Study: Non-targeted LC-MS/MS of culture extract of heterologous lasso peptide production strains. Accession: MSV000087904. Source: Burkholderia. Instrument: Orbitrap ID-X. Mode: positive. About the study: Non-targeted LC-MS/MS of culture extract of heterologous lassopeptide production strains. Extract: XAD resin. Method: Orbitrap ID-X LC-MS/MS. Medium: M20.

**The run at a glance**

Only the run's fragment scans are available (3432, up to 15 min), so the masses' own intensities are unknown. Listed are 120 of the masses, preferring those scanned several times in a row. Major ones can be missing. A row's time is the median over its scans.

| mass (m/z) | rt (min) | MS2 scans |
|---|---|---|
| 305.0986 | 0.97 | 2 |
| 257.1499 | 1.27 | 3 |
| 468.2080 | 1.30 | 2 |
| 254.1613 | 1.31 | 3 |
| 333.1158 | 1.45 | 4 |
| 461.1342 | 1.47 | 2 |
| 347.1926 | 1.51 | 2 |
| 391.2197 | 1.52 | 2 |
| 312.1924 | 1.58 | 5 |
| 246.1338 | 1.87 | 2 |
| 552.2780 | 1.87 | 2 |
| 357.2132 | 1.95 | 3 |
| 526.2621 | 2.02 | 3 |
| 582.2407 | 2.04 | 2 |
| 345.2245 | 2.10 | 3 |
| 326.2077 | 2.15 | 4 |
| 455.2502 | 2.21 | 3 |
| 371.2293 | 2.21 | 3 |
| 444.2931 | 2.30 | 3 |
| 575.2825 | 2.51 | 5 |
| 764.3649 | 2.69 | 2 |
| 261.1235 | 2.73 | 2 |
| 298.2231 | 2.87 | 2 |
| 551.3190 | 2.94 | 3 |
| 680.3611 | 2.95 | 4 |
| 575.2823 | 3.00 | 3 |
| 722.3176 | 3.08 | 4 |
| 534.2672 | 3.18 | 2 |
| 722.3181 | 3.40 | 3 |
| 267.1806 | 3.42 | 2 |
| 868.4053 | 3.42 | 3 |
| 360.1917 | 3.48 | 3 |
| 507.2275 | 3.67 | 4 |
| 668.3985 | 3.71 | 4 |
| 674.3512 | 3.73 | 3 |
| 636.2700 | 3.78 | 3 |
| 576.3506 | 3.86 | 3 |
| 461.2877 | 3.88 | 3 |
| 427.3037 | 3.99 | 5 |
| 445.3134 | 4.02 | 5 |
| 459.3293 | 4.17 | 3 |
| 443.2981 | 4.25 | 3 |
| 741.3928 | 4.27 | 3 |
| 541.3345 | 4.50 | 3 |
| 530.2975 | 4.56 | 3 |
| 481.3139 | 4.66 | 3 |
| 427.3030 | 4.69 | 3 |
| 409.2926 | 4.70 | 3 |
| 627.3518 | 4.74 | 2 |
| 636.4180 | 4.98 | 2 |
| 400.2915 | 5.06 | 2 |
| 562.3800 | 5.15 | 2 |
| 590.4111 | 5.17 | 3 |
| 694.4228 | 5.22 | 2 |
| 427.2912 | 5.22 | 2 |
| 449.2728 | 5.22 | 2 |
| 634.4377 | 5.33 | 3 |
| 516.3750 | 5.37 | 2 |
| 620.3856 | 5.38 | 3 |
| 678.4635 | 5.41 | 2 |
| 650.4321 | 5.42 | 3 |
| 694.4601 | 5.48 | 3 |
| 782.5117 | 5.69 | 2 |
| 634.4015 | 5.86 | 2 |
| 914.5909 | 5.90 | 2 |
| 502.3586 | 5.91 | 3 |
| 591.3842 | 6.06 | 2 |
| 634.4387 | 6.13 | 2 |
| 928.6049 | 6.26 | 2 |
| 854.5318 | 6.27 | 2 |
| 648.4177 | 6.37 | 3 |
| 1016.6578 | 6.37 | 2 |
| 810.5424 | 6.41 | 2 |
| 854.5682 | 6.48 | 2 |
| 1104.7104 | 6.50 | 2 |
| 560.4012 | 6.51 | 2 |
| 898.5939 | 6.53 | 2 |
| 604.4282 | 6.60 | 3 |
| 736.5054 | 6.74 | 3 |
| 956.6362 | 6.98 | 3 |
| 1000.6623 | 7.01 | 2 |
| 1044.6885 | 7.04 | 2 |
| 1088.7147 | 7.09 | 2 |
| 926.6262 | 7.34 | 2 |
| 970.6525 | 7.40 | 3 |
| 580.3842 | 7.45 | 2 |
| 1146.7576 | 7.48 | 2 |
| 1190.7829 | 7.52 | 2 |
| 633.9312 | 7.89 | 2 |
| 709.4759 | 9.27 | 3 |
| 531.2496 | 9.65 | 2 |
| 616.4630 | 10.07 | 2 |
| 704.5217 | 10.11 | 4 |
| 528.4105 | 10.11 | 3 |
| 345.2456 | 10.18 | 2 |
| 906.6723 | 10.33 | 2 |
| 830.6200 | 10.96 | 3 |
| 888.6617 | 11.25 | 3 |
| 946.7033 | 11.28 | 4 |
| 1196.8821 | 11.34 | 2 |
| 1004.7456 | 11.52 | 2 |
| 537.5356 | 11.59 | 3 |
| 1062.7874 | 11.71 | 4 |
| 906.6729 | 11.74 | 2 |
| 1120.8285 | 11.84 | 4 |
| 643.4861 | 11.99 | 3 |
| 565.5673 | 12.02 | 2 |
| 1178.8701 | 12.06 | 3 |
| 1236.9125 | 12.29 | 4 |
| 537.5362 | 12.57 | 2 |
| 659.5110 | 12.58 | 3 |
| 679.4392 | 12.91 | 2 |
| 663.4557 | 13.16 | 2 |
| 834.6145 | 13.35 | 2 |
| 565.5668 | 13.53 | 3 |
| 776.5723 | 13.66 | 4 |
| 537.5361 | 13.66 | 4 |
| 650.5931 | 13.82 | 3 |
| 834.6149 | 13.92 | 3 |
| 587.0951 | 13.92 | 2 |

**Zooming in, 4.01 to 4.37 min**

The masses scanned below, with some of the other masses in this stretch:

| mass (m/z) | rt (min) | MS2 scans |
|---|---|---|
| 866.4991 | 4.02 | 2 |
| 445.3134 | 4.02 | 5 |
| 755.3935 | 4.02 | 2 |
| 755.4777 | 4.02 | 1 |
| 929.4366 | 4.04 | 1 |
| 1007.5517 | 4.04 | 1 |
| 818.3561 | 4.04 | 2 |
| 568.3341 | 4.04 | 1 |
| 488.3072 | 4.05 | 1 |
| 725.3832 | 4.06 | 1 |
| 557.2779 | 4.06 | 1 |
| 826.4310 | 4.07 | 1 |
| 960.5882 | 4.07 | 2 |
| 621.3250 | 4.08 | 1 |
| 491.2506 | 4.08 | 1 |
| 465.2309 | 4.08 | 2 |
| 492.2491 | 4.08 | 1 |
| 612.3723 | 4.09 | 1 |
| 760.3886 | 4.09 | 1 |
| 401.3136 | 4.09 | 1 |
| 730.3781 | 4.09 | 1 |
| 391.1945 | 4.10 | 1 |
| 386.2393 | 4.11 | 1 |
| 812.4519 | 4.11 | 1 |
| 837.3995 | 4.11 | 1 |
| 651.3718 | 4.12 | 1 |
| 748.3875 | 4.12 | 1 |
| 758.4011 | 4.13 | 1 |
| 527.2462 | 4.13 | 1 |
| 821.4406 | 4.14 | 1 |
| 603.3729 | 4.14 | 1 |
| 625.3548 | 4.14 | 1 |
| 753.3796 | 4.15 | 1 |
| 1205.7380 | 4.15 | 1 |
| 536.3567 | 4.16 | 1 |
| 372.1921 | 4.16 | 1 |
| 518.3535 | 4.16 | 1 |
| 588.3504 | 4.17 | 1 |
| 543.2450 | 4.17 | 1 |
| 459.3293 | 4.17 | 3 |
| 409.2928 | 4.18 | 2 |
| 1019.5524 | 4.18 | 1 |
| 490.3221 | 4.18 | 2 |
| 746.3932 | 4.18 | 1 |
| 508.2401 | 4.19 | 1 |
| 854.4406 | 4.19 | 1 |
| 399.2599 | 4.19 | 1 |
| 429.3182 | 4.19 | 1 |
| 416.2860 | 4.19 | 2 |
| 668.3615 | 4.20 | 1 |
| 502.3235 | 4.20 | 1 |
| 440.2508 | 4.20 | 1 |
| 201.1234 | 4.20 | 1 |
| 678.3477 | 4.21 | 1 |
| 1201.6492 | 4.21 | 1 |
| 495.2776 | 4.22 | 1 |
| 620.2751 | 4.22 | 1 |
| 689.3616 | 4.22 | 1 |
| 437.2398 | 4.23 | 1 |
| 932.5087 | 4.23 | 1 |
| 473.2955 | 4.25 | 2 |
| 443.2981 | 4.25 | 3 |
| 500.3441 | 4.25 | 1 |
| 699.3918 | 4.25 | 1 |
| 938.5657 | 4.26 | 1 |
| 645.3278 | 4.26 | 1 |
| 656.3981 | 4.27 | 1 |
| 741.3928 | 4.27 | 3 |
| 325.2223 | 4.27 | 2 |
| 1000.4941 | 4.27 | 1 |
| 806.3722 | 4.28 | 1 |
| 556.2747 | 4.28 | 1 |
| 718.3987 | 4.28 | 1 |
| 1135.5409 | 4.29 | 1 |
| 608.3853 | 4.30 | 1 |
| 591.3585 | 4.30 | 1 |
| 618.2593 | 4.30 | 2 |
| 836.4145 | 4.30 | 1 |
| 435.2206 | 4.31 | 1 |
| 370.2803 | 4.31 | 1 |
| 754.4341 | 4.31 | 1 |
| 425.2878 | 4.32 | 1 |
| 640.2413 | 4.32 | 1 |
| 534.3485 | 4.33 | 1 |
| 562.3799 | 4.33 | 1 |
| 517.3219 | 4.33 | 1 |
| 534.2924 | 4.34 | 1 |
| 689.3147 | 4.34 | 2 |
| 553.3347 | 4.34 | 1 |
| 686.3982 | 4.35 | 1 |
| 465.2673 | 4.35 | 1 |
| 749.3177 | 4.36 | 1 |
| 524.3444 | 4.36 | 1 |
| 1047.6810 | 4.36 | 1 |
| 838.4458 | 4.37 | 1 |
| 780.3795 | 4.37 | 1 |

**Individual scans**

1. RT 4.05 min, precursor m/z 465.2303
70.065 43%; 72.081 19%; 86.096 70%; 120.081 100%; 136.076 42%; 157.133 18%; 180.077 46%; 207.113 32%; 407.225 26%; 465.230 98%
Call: Best ion formula, uncertain: C20H34N4NaO7+. Another ion of the same compound would help confirm this. (p = 0.58).
Peaks:
- 465.230 C20H34N4NaO7+ (precursor)
- 407.225 C18H32N4NaO5+ loss of C2H2O2
- 207.113 C11H15N2O2+
- 180.077 C8H10N3O2+
- 157.133 C8H17N2O+
- 136.076 C8H10NO+
- 120.081 C8H10N+
- 86.096 C5H12N+
- 72.081 C4H10N+
- 70.065 C4H8N+

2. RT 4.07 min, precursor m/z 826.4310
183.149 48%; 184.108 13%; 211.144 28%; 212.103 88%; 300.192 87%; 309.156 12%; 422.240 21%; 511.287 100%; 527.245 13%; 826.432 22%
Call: C36H60N9O13+; most likely C36H59N9O13 as [M+H]+. No structure assigned. (p = 0.95).
Peaks:
- 826.432 C36H60N9O13+ (precursor)
- 212.103 C9H14N3O3+
- 211.144 C11H19N2O2+
- 184.108 C8H14N3O2+
- 183.149 C10H19N2O+

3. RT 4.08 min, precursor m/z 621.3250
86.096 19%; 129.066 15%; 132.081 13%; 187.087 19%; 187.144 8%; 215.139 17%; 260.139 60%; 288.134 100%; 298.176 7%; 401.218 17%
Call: C29H45N6O9+; most likely C29H44N6O9 as [M+H]+. No structure assigned. (p = 1.00).
Peaks:
- 298.176 C14H24N3O4+
- 288.134 C15H18N3O3+
- 260.139 C14H18N3O2+
- 215.139 C10H19N2O3+
- 187.144 C9H19N2O2+
- 187.087 C11H11N2O+
- 132.081 C9H10N+
- 129.066 C5H9N2O2+
- 86.096 C5H12N+

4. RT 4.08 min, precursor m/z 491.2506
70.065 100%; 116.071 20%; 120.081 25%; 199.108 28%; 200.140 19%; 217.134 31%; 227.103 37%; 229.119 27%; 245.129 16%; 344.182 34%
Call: C24H35N4O7+; most likely C24H34N4O7 as [M+H]+. No structure assigned. (p = 0.98).
Ranked candidates for C24H34N4O7 [M+H]+:
- CC(C)C(NC(=O)C(CCC(=O)O)NC(=O)C1CCCN1C(=O)C(N)Cc1ccccc1)C(=O)O (in silico) 0.23
- something else 0.77
Peaks:
- 344.182 C15H26N3O6+ loss of C9H9NO
- 245.129 C14H17N2O2+
- 229.119 C10H17N2O4+
- 227.103 C10H15N2O4+
- 217.134 C13H17N2O+
- 200.140 C9H18N3O2+
- 199.108 C9H15N2O3+
- 120.081 C8H10N+
- 116.071 C5H10NO2+
- 70.065 C4H8N+

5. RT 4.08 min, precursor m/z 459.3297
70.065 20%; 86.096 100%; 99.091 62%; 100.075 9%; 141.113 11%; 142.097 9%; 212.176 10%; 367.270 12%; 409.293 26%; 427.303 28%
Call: Tentative formulas, best first: C21H43N6O5+, score 0.18. Precursor loses CH4O to 427.303. Fragments with one fitting formula: 142.097 C6H12N3O+, 141.113 C6H13N4+, 100.075 C5H10NO+, 99.091 C5H11N2+, 86.096 C5H12N+, 70.065 C4H8N+.

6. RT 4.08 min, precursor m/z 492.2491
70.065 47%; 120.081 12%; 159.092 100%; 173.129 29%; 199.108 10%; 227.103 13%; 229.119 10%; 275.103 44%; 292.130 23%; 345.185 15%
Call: C23H34N5O7+; most likely C23H33N5O7 as [M+H]+. No structure assigned. (p = 0.99).
Peaks:
- 275.103 C14H15N2O4+
- 229.119 C10H17N2O4+
- 227.103 C10H15N2O4+
- 199.108 C9H15N2O3+
- 173.129 C8H17N2O2+
- 159.092 C10H11N2+
- 120.081 C8H10N+
- 70.065 C4H8N+

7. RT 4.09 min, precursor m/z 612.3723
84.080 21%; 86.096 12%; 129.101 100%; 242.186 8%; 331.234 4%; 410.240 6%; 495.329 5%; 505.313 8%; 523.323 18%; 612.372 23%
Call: Best ion formula, uncertain: C28H50N7O8+. Another ion of the same compound would help confirm this. (p = 0.56).
Peaks:
- 612.372 C28H50N7O8+ (precursor)
- 523.323 C25H43N6O6+ loss of C3H7NO2
- 505.313 C25H41N6O5+ loss of C3H9NO3
- 495.329 C24H43N6O5+ loss of C4H7NO3
- 410.240 C19H32N5O5+
- 331.234 C15H31N4O4+
- 242.186 C12H24N3O2+
- 129.101 C6H13N2O+
- 86.096 C5H12N+
- 84.080 C5H10N+

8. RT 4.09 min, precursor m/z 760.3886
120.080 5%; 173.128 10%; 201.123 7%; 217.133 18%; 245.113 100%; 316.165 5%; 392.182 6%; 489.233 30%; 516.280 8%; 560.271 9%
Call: C36H54N7O11+; most likely C36H53N7O11 as [M+H]+. No structure assigned. (p = 0.92). Likely class: Polypeptides.
Peaks:
- 560.271 C27H38N5O8+
- 316.165 C17H22N3O3+
- 245.113 C10H17N2O5+
- 217.133 C13H17N2O+
- 201.123 C9H17N2O3+
- 173.128 C8H17N2O2+
- 120.080 C8H10N+

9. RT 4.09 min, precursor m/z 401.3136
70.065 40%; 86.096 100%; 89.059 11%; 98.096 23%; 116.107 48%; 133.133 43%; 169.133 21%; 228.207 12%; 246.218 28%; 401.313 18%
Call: C20H41N4O4+; most likely C20H40N4O4 as [M+H]+. No structure assigned. (p = 0.99).
Peaks:
- 401.313 C20H41N4O4+ (precursor)
- 246.218 C12H28N3O2+ loss of C8H13NO2
- 228.207 C12H26N3O+ loss of C8H15NO3
- 169.133 C9H17N2O+
- 133.133 C6H17N2O+
- 116.107 C6H14NO+
- 98.096 C6H12N+
- 86.096 C5H12N+
- 70.065 C4H8N+

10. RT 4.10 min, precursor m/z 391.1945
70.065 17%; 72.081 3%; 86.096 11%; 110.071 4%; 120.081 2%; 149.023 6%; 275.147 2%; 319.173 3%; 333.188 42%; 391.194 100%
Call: Tentative formulas, best first: C14H27N6O7+, score 0.41. Fragments with one fitting formula: 120.081 C8H10N+, 110.071 C5H8N3+, 86.096 C5H12N+, 72.081 C4H10N+, 70.065 C4H8N+.

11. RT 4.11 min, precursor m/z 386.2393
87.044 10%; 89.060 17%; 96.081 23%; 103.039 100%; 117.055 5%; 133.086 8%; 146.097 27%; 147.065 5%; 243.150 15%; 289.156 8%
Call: Composition C16H36NO9+; not identified further. (p = 0.97).
Peaks:
- 147.065 C6H11O4+
- 117.055 C5H9O3+
- 103.039 C4H7O3+
- 89.060 C4H9O2+
- 87.044 C4H7O2+

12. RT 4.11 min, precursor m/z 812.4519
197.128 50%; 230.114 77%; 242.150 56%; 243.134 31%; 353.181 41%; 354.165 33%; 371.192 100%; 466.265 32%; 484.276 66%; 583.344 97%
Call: C36H62N9O12+; most likely C36H61N9O12 as [M+H]+. No structure assigned. (p = 0.72).
Peaks:
- 243.134 C11H19N2O4+
- 242.150 C11H20N3O3+
- 230.114 C9H16N3O4+
- 197.128 C10H17N2O2+

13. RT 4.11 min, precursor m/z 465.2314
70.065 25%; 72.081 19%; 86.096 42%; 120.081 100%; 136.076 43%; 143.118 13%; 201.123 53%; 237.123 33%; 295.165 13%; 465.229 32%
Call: Best ion formula, uncertain: C20H34N4NaO7+. Another ion of the same compound would help confirm this. (p = 0.61).
Peaks:
- 465.229 C20H34N4NaO7+ (precursor)
- 237.123 C12H17N2O3+
- 201.123 C9H17N2O3+
- 143.118 C7H15N2O+
- 136.076 C8H10NO+
- 120.081 C8H10N+
- 86.096 C5H12N+
- 72.081 C4H10N+
- 70.065 C4H8N+

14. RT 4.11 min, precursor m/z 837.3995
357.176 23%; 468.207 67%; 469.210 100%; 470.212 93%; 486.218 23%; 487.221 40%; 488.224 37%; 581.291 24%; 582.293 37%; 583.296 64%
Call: No confident match or formula.

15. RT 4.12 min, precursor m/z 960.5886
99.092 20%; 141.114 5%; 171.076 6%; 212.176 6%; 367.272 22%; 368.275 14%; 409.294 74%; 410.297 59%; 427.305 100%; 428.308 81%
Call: Fragments with one fitting formula: 171.076 C7H11N2O3+, 99.092 C5H11N2+.

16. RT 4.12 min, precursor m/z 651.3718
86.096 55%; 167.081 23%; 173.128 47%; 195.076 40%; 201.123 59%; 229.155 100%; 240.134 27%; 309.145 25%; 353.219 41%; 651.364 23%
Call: Fragments with one fitting formula: 86.096 C5H12N+.

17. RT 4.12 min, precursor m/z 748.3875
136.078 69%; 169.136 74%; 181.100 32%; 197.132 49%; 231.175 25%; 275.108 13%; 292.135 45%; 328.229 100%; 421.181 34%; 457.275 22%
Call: Tentatively CC(C)CC(NC(=O)C(NC(=O)C1CCCN1C(=O)C(CCC(=O)O)NC(=O)C(CCC(N)=O)NC(=O)C(N)Cc1ccc(O)cc1)C(C)C)C(=O)O or a related isomer (C35H53N7O11, [M+H]+). A better scan would help confirm this. (p = 0.51).
Ranked candidates for C35H53N7O11 [M+H]+:
- CC(C)CC(NC(=O)C(NC(=O)C1CCCN1C(=O)C(CCC(=O)O)NC(=O)C(CCC(N)=O)NC(=O)C(N)Cc1ccc(O)cc1)C(C)C)C(=O)O 0.30
- something else 0.70
Peaks:
- 421.181 C17H29N2O10+
- 328.229 C10H30N7O5+
- 292.135 C8H18N7O5+
- 275.108 C7H19N2O9+
- 231.175 C16H23O+
- 197.132 C15H17+
- 181.100 C14H13+

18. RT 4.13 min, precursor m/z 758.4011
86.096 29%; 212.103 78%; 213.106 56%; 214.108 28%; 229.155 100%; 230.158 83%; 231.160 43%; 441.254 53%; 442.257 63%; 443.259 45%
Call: Fragments with one fitting formula: 86.096 C5H12N+.

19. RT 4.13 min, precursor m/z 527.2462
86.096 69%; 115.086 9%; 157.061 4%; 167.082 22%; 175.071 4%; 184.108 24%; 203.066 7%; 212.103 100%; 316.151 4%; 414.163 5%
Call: C22H35N6O9+; most likely C22H34N6O9 as [M+H]+. No structure assigned. (p = 0.90).
Peaks:
- 212.103 C9H14N3O3+
- 203.066 C7H11N2O5+
- 184.108 C8H14N3O2+
- 167.082 C8H11N2O2+
- 115.086 C5H11N2O+
- 86.096 C5H12N+

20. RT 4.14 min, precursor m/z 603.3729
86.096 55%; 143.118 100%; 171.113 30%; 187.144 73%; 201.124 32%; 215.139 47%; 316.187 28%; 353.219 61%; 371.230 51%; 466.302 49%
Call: C27H51N6O9+; most likely C27H50N6O9 as [M+H]+. No structure assigned. (p = 1.00).
Peaks:
- 371.230 C17H31N4O5+
- 316.187 C14H26N3O5+
- 215.139 C10H19N2O3+
- 201.124 C9H17N2O3+
- 187.144 C9H19N2O2+
- 171.113 C8H15N2O2+
- 143.118 C7H15N2O+
- 86.096 C5H12N+

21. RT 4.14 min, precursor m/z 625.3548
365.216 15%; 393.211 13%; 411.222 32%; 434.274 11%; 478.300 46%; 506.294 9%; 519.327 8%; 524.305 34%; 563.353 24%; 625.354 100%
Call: Comes out with scan 20, and the two masses fit one molecule, C27H50N6O9, as [M+H]+ there and [M+Na]+ here. The ion is then C27H50N6NaO9+.
Peaks:
- 625.354 C27H50N6NaO9+ (precursor)
- 563.353 C26H48N6NaO6+ loss of CH2O3
- 506.294 C23H41N5NaO6+ loss of C4H9NO3

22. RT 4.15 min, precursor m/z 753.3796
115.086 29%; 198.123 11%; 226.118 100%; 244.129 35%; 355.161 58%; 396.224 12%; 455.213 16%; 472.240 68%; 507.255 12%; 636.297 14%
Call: C33H53N8O12+; most likely C33H52N8O12 as [M+H]+. No structure assigned. (p = 0.79).
Peaks:
- 636.297 C28H42N7O10+ loss of C5H11NO2
- 244.129 C10H18N3O4+
- 226.118 C10H16N3O3+
- 198.123 C9H16N3O2+
- 115.086 C5H11N2O+

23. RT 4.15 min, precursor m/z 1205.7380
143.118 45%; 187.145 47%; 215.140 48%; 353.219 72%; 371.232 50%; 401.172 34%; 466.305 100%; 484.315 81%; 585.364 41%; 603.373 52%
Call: Appears at about the same time as scan 20, and the two masses fit one molecule, C27H50N6O9, as [M+H]+ there and [2M+H]+ here. So this ion is probably C54H101N12O18+.
Peaks:
- 215.140 C10H19N2O3+
- 187.145 C9H19N2O2+
- 143.118 C7H15N2O+

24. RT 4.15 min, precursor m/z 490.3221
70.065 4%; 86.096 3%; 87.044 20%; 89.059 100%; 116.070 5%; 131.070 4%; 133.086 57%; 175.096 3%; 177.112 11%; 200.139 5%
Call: [M+NH4]+ of C21H44O11, probably COCCOCCOCCOCCOCCOCCOCCOCCOCCOCCO. (p = 0.72).
Ranked candidates for C21H44O11 [M+NH4]+:
- COCCOCCOCCOCCOCCOCCOCCOCCOCCOCCO 0.72
- something else 0.28
Peaks:
- 177.112 C8H17O4+
- 131.070 C6H11O3+
- 89.059 C4H9O2+
- 87.044 C4H7O2+

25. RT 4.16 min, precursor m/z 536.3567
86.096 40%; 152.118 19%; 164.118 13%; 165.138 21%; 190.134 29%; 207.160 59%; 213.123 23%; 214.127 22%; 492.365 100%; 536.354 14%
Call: Precursor loses CO2 to 492.365. Fragments with one fitting formula: 165.138 C10H17N2+, 164.118 C9H14N3+, 152.118 C8H14N3+, 86.096 C5H12N+.

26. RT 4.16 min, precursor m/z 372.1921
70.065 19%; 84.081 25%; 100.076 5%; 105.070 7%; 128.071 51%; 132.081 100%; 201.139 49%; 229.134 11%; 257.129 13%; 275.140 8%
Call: C20H26N3O4+; most likely C20H25N3O4 as [M+H]+. No structure assigned. (p = 0.73). Likely class: Carboxylic acids and derivatives.
Peaks:
- 275.140 C15H19N2O3+ loss of C5H7NO
- 257.129 C15H17N2O2+ loss of C5H9NO2
- 229.134 C14H17N2O+ loss of C6H9NO3
- 201.139 C13H17N2+ loss of C7H9NO4
- 132.081 C9H10N+
- 128.071 C6H10NO2+
- 105.070 C8H9+
- 100.076 C5H10NO+
- 84.081 C5H10N+
- 70.065 C4H8N+

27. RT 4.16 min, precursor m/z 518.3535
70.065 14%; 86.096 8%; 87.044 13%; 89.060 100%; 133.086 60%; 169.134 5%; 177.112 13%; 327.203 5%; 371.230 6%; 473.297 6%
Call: C23H52NO11+; most likely C23H48O11 as [M+NH4]+. No structure assigned. A better scan would help confirm this. (p = 0.87).
Peaks:
- 473.297 C21H45O11+ loss of C2H7N
- 327.203 C14H31O8+ loss of C9H21NO3
- 177.112 C8H17O4+
- 89.060 C4H9O2+
- 87.044 C4H7O2+

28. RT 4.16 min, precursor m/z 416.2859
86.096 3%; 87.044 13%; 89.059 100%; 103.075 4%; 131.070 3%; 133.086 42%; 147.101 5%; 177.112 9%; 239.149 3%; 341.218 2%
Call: C18H42NO9+; most likely C18H38O9 as [M+NH4]+. No structure assigned. (p = 0.97). Likely class: Organooxygen compounds.
Ranked candidates for C18H38O9 [M+NH4]+:
- CC(O)COC(C)COCCOCCOCCOCCOCCOCCO (in silico) 0.13
- COCCOCCOCCOCCOCCOCCOCCOCCCO 0.05
- COCCOCCOCCOCCOCCOCCOCCOCCOC 0.05
- CC(CO)OCC(C)OCCOCCOCCOCCOCCOCCO (in silico) 0.03
- something else 0.74
Peaks:
- 177.112 C8H17O4+
- 147.101 C7H15O3+
- 103.075 C5H11O2+
- 89.059 C4H9O2+
- 87.044 C4H7O2+

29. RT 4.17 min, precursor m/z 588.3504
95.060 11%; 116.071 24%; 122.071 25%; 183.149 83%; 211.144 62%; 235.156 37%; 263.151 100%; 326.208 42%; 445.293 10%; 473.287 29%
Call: Best ion formula, uncertain: C29H46N7O6+. (p = 0.72).
Peaks:
- 473.287 C24H37N6O4+ loss of C5H9NO2
- 263.151 C13H19N4O2+
- 235.156 C12H19N4O+
- 211.144 C11H19N2O2+
- 183.149 C10H19N2O+
- 122.071 C6H8N3+
- 116.071 C5H10NO2+
- 95.060 C5H7N2+

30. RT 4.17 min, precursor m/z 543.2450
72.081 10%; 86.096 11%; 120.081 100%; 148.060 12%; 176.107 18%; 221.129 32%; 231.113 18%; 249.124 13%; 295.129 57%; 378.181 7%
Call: C27H35N4O8+; most likely C27H34N4O8 as [M+H]+. No structure assigned. (p = 1.00).
Ranked candidates for C27H34N4O8 [M+H]+:
- CC(O)C(NC(=O)C(N)Cc1ccccc1)C(=O)NC(Cc1ccccc1)C(=O)NC(CCC(=O)O)C(=O)O (in silico) 0.21
- something else 0.79
Peaks:
- 378.181 C22H24N3O3+ loss of C5H11NO5
- 295.129 C14H19N2O5+
- 249.124 C13H17N2O3+
- 231.113 C13H15N2O2+
- 221.129 C12H17N2O2+
- 176.107 C11H14NO+
- 148.060 C5H10NO4+
- 120.081 C8H10N+
- 86.096 C5H12N+
- 72.081 C4H10N+

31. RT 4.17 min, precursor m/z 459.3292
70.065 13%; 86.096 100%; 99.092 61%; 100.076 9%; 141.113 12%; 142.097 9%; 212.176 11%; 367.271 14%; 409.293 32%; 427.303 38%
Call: Tentative formulas, best first: C21H43N6O5+, score 0.16. Precursor loses CH4O to 427.303. Fragments with one fitting formula: 142.097 C6H12N3O+, 141.113 C6H13N4+, 100.076 C5H10NO+, 99.092 C5H11N2+, 86.096 C5H12N+, 70.065 C4H8N+.

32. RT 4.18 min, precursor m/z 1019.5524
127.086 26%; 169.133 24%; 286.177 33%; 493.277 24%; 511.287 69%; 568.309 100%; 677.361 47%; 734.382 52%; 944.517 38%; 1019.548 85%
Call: Precursor loses C2H5NO2 to 944.517. Fragments with one fitting formula: 169.133 C9H17N2O+, 127.086 C6H11N2O+.

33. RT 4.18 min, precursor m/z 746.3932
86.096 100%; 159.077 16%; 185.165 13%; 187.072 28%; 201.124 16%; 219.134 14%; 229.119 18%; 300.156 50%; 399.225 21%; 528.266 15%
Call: C32H56N7O13+; most likely C32H55N7O13 as [M+H]+. No structure assigned. (p = 0.90). Likely class: Carboxylic acids and derivatives.
Peaks:
- 399.225 C18H31N4O6+
- 201.124 C9H17N2O3+
- 187.072 C7H11N2O4+
- 185.165 C10H21N2O+
- 159.077 C6H11N2O3+
- 86.096 C5H12N+

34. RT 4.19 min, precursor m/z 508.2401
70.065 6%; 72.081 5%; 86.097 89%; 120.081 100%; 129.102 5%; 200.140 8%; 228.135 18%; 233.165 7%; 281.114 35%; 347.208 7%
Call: C23H34N5O8+; most likely C23H33N5O8 as [M+H]+. No structure assigned. (p = 0.84).
Ranked candidates for C23H33N5O8 [M+H]+:
- Asn-Leu-Phe-Asp, CC(C)CC(NC(=O)C(N)CC(N)=O)C(=O)NC(Cc1ccccc1)C(=O)NC(CC(=O)O)C(=O)O 0.20
- CC(C)CC(N)C(=O)NC(CC(N)=O)C(=O)NC(Cc1ccccc1)C(=O)NC(CC(=O)O)C(=O)O (in silico) 0.04
- something else 0.76
Peaks:
- 281.114 C13H17N2O5+
- 233.165 C14H21N2O+
- 228.135 C10H18N3O3+
- 200.140 C9H18N3O2+
- 129.102 C6H13N2O+
- 120.081 C8H10N+
- 86.097 C5H12N+
- 72.081 C4H10N+
- 70.065 C4H8N+

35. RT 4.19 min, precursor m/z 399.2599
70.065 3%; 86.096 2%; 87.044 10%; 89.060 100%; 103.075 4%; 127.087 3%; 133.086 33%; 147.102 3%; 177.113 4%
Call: Comes out with scan 28, and the two masses fit one molecule, C18H38O9, as [M+NH4]+ there and [M+H]+ here. The ion is then C18H39O9+.
Peaks:
- 89.060 C4H9O2+
- 87.044 C4H7O2+

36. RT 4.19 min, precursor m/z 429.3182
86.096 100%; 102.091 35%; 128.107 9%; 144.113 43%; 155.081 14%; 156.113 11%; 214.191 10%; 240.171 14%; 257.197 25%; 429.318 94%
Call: C20H41N6O4+; most likely C20H40N6O4 as [M+H]+. No structure assigned. (p = 1.00).
Ranked candidates for C20H40N6O4 [M+H]+:
- Acetyl-leucyl-leucyl-argininol, CC(=O)NC(CC(C)C)C(=O)NC(CC(C)C)C(=O)NC(CO)CCCNC(=N)N 0.19
- Acetyl-leucyl-isoleucyl-argininol, CCC(C)C(NC(=O)C(CC(C)C)NC(C)=O)C(=O)NC(CO)CCCNC(=N)N 0.10
- something else 0.71
Peaks:
- 429.318 C20H41N6O4+ (precursor)
- 257.197 C12H25N4O2+ loss of C8H16N2O2
- 240.171 C12H22N3O2+ loss of C8H19N3O2
- 214.191 C11H24N3O+
- 156.113 C7H14N3O+
- 155.081 C7H11N2O2+
- 144.113 C6H14N3O+
- 128.107 C7H14NO+
- 102.091 C5H12NO+
- 86.096 C5H12N+

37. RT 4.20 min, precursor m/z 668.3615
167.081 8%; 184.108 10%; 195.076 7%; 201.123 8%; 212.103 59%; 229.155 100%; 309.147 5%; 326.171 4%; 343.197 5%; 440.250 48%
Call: C30H50N7O10+; most likely C30H49N7O10 as [M+H]+. No structure assigned. (p = 0.99).
Peaks:
- 309.147 C16H17N6O+
- 229.155 C11H21N2O3+
- 212.103 C9H14N3O3+
- 201.123 C9H17N2O3+
- 195.076 C9H11N2O3+
- 184.108 C8H14N3O2+
- 167.081 C8H11N2O2+

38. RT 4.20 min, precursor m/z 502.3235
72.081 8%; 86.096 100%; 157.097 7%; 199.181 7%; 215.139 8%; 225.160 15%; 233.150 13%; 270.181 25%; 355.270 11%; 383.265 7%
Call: C23H44N5O7+; most likely C23H43N5O7 as [M+H]+. No structure assigned. (p = 0.99).
Peaks:
- 383.265 C19H35N4O4+ loss of C4H9NO3
- 355.270 C18H35N4O3+ loss of C5H9NO4
- 270.181 C13H24N3O3+
- 233.150 C10H21N2O4+
- 225.160 C12H21N2O2+
- 215.139 C10H19N2O3+
- 199.181 C11H23N2O+
- 157.097 C7H13N2O2+
- 86.096 C5H12N+
- 72.081 C4H10N+

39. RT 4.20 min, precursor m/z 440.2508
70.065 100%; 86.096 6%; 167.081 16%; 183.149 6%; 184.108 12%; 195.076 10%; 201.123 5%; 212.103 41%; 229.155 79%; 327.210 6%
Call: C20H34N5O6+; most likely C20H33N5O6 as [M+H]+. No structure assigned. A better scan would help confirm this. (p = 0.92).
Peaks:
- 229.155 C11H21N2O3+
- 212.103 C9H14N3O3+
- 201.123 C9H17N2O3+
- 195.076 C9H11N2O3+
- 184.108 C8H14N3O2+
- 183.149 C10H19N2O+
- 167.081 C8H11N2O2+
- 86.096 C5H12N+
- 70.065 C4H8N+

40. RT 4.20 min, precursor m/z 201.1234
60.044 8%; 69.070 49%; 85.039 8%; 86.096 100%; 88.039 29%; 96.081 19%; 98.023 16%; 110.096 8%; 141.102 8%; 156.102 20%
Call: Composition C9H17N2O3+; not identified further. May be an in-source fragment. (p = 0.98).
Peaks:
- 156.102 C8H14NO2+ loss of CH3NO
- 141.102 C7H13N2O+ loss of C2H4O2
- 110.096 C7H12N+ loss of C2H5NO3
- 98.023 C4H4NO2+ loss of C5H13NO
- 96.081 C6H10N+ loss of C3H7NO3
- 88.039 C3H6NO2+ loss of C6H11NO
- 86.096 C5H12N+ loss of C4H5NO3
- 85.039 C3H5N2O+ loss of C6H12O2
- 69.070 C5H9+ loss of C4H8N2O3
- 60.044 C2H6NO+ loss of C7H11NO2

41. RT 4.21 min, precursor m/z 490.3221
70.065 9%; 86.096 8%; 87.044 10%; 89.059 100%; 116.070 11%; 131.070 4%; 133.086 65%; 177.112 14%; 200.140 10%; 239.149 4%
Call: Best ion formula, uncertain: C21H48NO11+. (p = 0.50).
Peaks:
- 177.112 C8H17O4+
- 89.059 C4H9O2+
- 87.044 C4H7O2+

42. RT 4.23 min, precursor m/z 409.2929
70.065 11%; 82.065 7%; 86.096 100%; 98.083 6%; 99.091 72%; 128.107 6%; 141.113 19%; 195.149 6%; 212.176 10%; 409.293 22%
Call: Level 3: related to the [M+H]+ ion of leupeptin, CC(=O)NC(CC(C)C)C(=O)NC(CC(C)C)C(=O)NC(C=O)CCCN=C(N)N, with -H2O (-18.0106 Da). Ion formula C20H37N6O3+. Reads as water lost: an anhydro form, or an in-source dehydration ion of the same compound. The formula is firmer than the structure.
Peaks:
- 409.293 C20H37N6O3+ (precursor)
- 212.176 C11H22N3O+ loss of C9H15N3O2
- 195.149 C11H19N2O+
- 141.113 C6H13N4+
- 128.107 C7H14NO+
- 99.091 C5H11N2+
- 86.096 C5H12N+
- 82.065 C5H8N+

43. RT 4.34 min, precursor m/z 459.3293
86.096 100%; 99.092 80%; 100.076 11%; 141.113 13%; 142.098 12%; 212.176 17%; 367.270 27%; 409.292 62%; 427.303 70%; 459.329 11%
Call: Tentative formulas, best first: C21H43N6O5+, score 0.18. Precursor loses CH4O to 427.303. Fragments with one fitting formula: 142.098 C6H12N3O+, 141.113 C6H13N4+, 100.076 C5H10NO+, 99.092 C5H11N2+, 86.096 C5H12N+.

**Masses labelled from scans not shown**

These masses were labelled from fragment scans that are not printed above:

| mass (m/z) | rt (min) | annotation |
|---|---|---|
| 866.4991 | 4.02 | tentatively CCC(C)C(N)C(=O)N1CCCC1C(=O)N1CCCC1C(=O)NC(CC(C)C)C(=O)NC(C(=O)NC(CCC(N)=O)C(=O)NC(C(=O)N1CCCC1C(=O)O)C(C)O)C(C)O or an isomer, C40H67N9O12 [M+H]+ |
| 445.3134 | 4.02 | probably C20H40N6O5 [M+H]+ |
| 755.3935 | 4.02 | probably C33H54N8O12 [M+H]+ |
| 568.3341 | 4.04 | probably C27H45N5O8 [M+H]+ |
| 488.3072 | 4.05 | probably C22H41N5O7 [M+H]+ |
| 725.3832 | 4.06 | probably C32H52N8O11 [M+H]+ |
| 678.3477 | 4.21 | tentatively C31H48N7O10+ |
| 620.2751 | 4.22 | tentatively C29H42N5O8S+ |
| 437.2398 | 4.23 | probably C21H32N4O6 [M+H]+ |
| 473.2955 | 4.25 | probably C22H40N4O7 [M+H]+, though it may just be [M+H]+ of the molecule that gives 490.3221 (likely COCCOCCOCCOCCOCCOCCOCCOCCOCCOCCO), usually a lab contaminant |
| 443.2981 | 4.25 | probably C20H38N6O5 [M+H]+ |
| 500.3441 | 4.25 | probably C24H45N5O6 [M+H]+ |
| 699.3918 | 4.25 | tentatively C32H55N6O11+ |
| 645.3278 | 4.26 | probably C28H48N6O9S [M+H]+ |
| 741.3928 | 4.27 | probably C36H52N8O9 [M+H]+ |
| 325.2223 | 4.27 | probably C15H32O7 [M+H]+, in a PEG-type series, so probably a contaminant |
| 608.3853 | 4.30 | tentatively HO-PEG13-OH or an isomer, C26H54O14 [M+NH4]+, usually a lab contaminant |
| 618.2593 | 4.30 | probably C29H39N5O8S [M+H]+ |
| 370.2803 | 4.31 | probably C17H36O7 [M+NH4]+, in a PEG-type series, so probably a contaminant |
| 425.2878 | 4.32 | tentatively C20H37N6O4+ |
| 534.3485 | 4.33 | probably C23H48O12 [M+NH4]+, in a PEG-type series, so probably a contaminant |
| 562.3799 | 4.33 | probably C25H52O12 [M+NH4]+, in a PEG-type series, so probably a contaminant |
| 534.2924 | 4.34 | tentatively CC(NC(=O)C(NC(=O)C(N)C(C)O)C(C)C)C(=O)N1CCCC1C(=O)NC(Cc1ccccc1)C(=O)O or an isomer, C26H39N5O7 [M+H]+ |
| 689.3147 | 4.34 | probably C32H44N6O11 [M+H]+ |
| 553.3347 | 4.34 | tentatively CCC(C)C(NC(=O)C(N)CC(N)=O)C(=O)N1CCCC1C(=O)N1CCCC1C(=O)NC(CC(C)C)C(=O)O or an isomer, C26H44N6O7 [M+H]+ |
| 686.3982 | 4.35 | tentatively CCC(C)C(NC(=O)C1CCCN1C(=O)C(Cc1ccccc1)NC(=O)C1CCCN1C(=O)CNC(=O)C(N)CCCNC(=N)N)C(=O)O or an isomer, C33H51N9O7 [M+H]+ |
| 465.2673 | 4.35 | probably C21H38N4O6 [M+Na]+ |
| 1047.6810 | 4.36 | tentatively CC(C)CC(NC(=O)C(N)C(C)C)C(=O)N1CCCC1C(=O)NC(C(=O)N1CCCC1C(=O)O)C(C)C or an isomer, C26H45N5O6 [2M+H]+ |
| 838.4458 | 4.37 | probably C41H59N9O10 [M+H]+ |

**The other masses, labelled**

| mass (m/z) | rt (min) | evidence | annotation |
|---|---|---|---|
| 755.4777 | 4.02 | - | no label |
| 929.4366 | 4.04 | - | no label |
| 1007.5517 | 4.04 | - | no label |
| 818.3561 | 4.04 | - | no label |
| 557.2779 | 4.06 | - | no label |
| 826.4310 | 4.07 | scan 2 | probably C36H59N9O13 [M+H]+ |
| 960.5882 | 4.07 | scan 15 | no label |
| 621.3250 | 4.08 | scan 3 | probably C29H44N6O9 [M+H]+ |
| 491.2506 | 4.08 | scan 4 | probably C24H34N4O7 [M+H]+ |
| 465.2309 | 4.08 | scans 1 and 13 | tentatively C20H34N4NaO7+ |
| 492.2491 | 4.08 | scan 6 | probably C23H33N5O7 [M+H]+ |
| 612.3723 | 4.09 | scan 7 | tentatively C28H50N7O8+ |
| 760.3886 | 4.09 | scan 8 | probably C36H53N7O11 [M+H]+ |
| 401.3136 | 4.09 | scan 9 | probably C20H40N4O4 [M+H]+ |
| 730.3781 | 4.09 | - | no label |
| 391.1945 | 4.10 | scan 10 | no label |
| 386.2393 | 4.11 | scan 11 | C16H36NO9+ |
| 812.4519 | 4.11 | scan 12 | probably C36H61N9O12 [M+H]+ |
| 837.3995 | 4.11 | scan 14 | no label |
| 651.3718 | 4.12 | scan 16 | no label |
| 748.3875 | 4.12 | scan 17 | tentatively CC(C)CC(NC(=O)C(NC(=O)C1CCCN1C(=O)C(CCC(=O)O)NC(=O)C(CCC(N)=O)NC(=O)C(N)Cc1ccc(O)cc1)C(C)C)C(=O)O or an isomer, C35H53N7O11 [M+H]+ |
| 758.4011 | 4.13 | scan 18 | no label |
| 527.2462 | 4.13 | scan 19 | probably C22H34N6O9 [M+H]+ |
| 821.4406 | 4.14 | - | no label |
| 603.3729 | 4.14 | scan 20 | probably C27H50N6O9 [M+H]+ |
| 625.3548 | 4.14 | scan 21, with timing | probably [M+Na]+ of the molecule that gives 603.3729 (C27H50N6O9) |
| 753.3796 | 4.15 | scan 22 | probably C33H52N8O12 [M+H]+ |
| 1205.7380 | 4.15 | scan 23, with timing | probably [2M+H]+ of the molecule that gives 603.3729 (C27H50N6O9) |
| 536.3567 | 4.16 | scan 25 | no label |
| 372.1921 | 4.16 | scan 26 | probably C20H25N3O4 [M+H]+ |
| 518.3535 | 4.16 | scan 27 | probably C23H48O11 [M+NH4]+, in a PEG-type series, so probably a contaminant |
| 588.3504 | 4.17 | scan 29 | tentatively C29H46N7O6+ |
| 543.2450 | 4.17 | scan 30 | probably C27H34N4O8 [M+H]+ |
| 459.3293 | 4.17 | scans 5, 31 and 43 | no label |
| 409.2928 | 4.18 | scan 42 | C20H37N6O3+ |
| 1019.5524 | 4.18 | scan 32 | no label |
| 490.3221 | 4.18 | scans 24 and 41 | likely COCCOCCOCCOCCOCCOCCOCCOCCOCCOCCO, C21H44O11 [M+NH4]+, usually a lab contaminant |
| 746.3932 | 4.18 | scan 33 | probably C32H55N7O13 [M+H]+ |
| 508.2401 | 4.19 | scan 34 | probably C23H33N5O8 [M+H]+ |
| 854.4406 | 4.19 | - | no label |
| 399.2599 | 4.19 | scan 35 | probably C18H38O9 [M+H]+ |
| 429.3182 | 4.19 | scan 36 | probably C20H40N6O4 [M+H]+ |
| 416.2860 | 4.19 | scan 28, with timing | probably [M+NH4]+ of the molecule that gives 399.2599 (C18H38O9) |
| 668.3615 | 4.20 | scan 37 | probably C30H49N7O10 [M+H]+ |
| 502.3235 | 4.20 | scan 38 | probably C23H43N5O7 [M+H]+ |
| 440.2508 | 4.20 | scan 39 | probably C20H33N5O6 [M+H]+ |
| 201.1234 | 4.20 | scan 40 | C9H17N2O3+ |
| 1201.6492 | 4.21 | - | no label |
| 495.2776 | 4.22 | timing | probably [M+Na]+ of the molecule that gives 490.3221 (likely COCCOCCOCCOCCOCCOCCOCCOCCOCCOCCO), usually a lab contaminant |
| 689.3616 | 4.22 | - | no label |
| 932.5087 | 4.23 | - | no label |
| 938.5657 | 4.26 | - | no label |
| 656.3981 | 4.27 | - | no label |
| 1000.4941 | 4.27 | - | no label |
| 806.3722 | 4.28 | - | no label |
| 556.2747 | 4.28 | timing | probably [M+Na]+ of the molecule that gives 534.2924 (C26H39N5O7) |
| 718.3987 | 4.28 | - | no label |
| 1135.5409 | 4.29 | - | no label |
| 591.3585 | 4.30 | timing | probably [M+H]+ of the molecule that gives 608.3853 (tentatively HO-PEG13-OH or an isomer), usually a lab contaminant |
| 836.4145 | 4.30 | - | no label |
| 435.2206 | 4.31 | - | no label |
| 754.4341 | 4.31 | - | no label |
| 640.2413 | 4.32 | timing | probably [M+Na]+ of the molecule that gives 618.2593 (C29H39N5O8S) |
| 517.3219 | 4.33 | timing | probably [M+H]+ of the molecule that gives 534.3485 (C23H48O12), in a PEG-type series, so probably a contaminant |
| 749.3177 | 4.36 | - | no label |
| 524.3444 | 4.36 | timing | probably [M+H]+ of the molecule that gives 1047.6810 (C26H45N5O6) |
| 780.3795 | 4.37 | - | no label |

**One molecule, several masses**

- At 4.14 min, 3 masses probably come from one molecule, C27H50N6O9: 603.3729 [M+H]+, 625.3548 [M+Na]+ and 1205.7380 [2M+H]+.
- At 4.18 min, 2 masses probably come from one molecule, likely COCCOCCOCCOCCOCCOCCOCCOCCOCCOCCO (C21H44O11), usually a lab contaminant: 490.3221 [M+NH4]+ and 495.2776 [M+Na]+.
- At 4.19 min, 2 masses probably come from one molecule, C18H38O9: 399.2599 [M+H]+ and 416.2860 [M+NH4]+.
- At 4.30 min, 2 masses probably come from one molecule, tentatively HO-PEG13-OH or an isomer (C26H54O14), usually a lab contaminant: 608.3853 [M+NH4]+ and 591.3585 [M+H]+.
- At 4.30 min, 2 masses probably come from one molecule, C29H39N5O8S: 618.2593 [M+H]+ and 640.2413 [M+Na]+.
- At 4.33 min, 2 masses probably come from one molecule, C23H48O12, in a PEG-type series, so probably a contaminant: 534.3485 [M+NH4]+ and 517.3219 [M+H]+.
- At 4.34 min, 2 masses probably come from one molecule, tentatively CC(NC(=O)C(NC(=O)C(N)C(C)O)C(C)C)C(=O)N1CCCC1C(=O)NC(Cc1ccccc1)C(=O)O or an isomer (C26H39N5O7): 534.2924 [M+H]+ and 556.2747 [M+Na]+.
- At 4.36 min, 2 masses probably come from one molecule, tentatively CC(C)CC(NC(=O)C(N)C(C)C)C(=O)N1CCCC1C(=O)NC(C(=O)N1CCCC1C(=O)O)C(C)C or an isomer (C26H45N5O6): 1047.6810 [2M+H]+ and 524.3444 [M+H]+.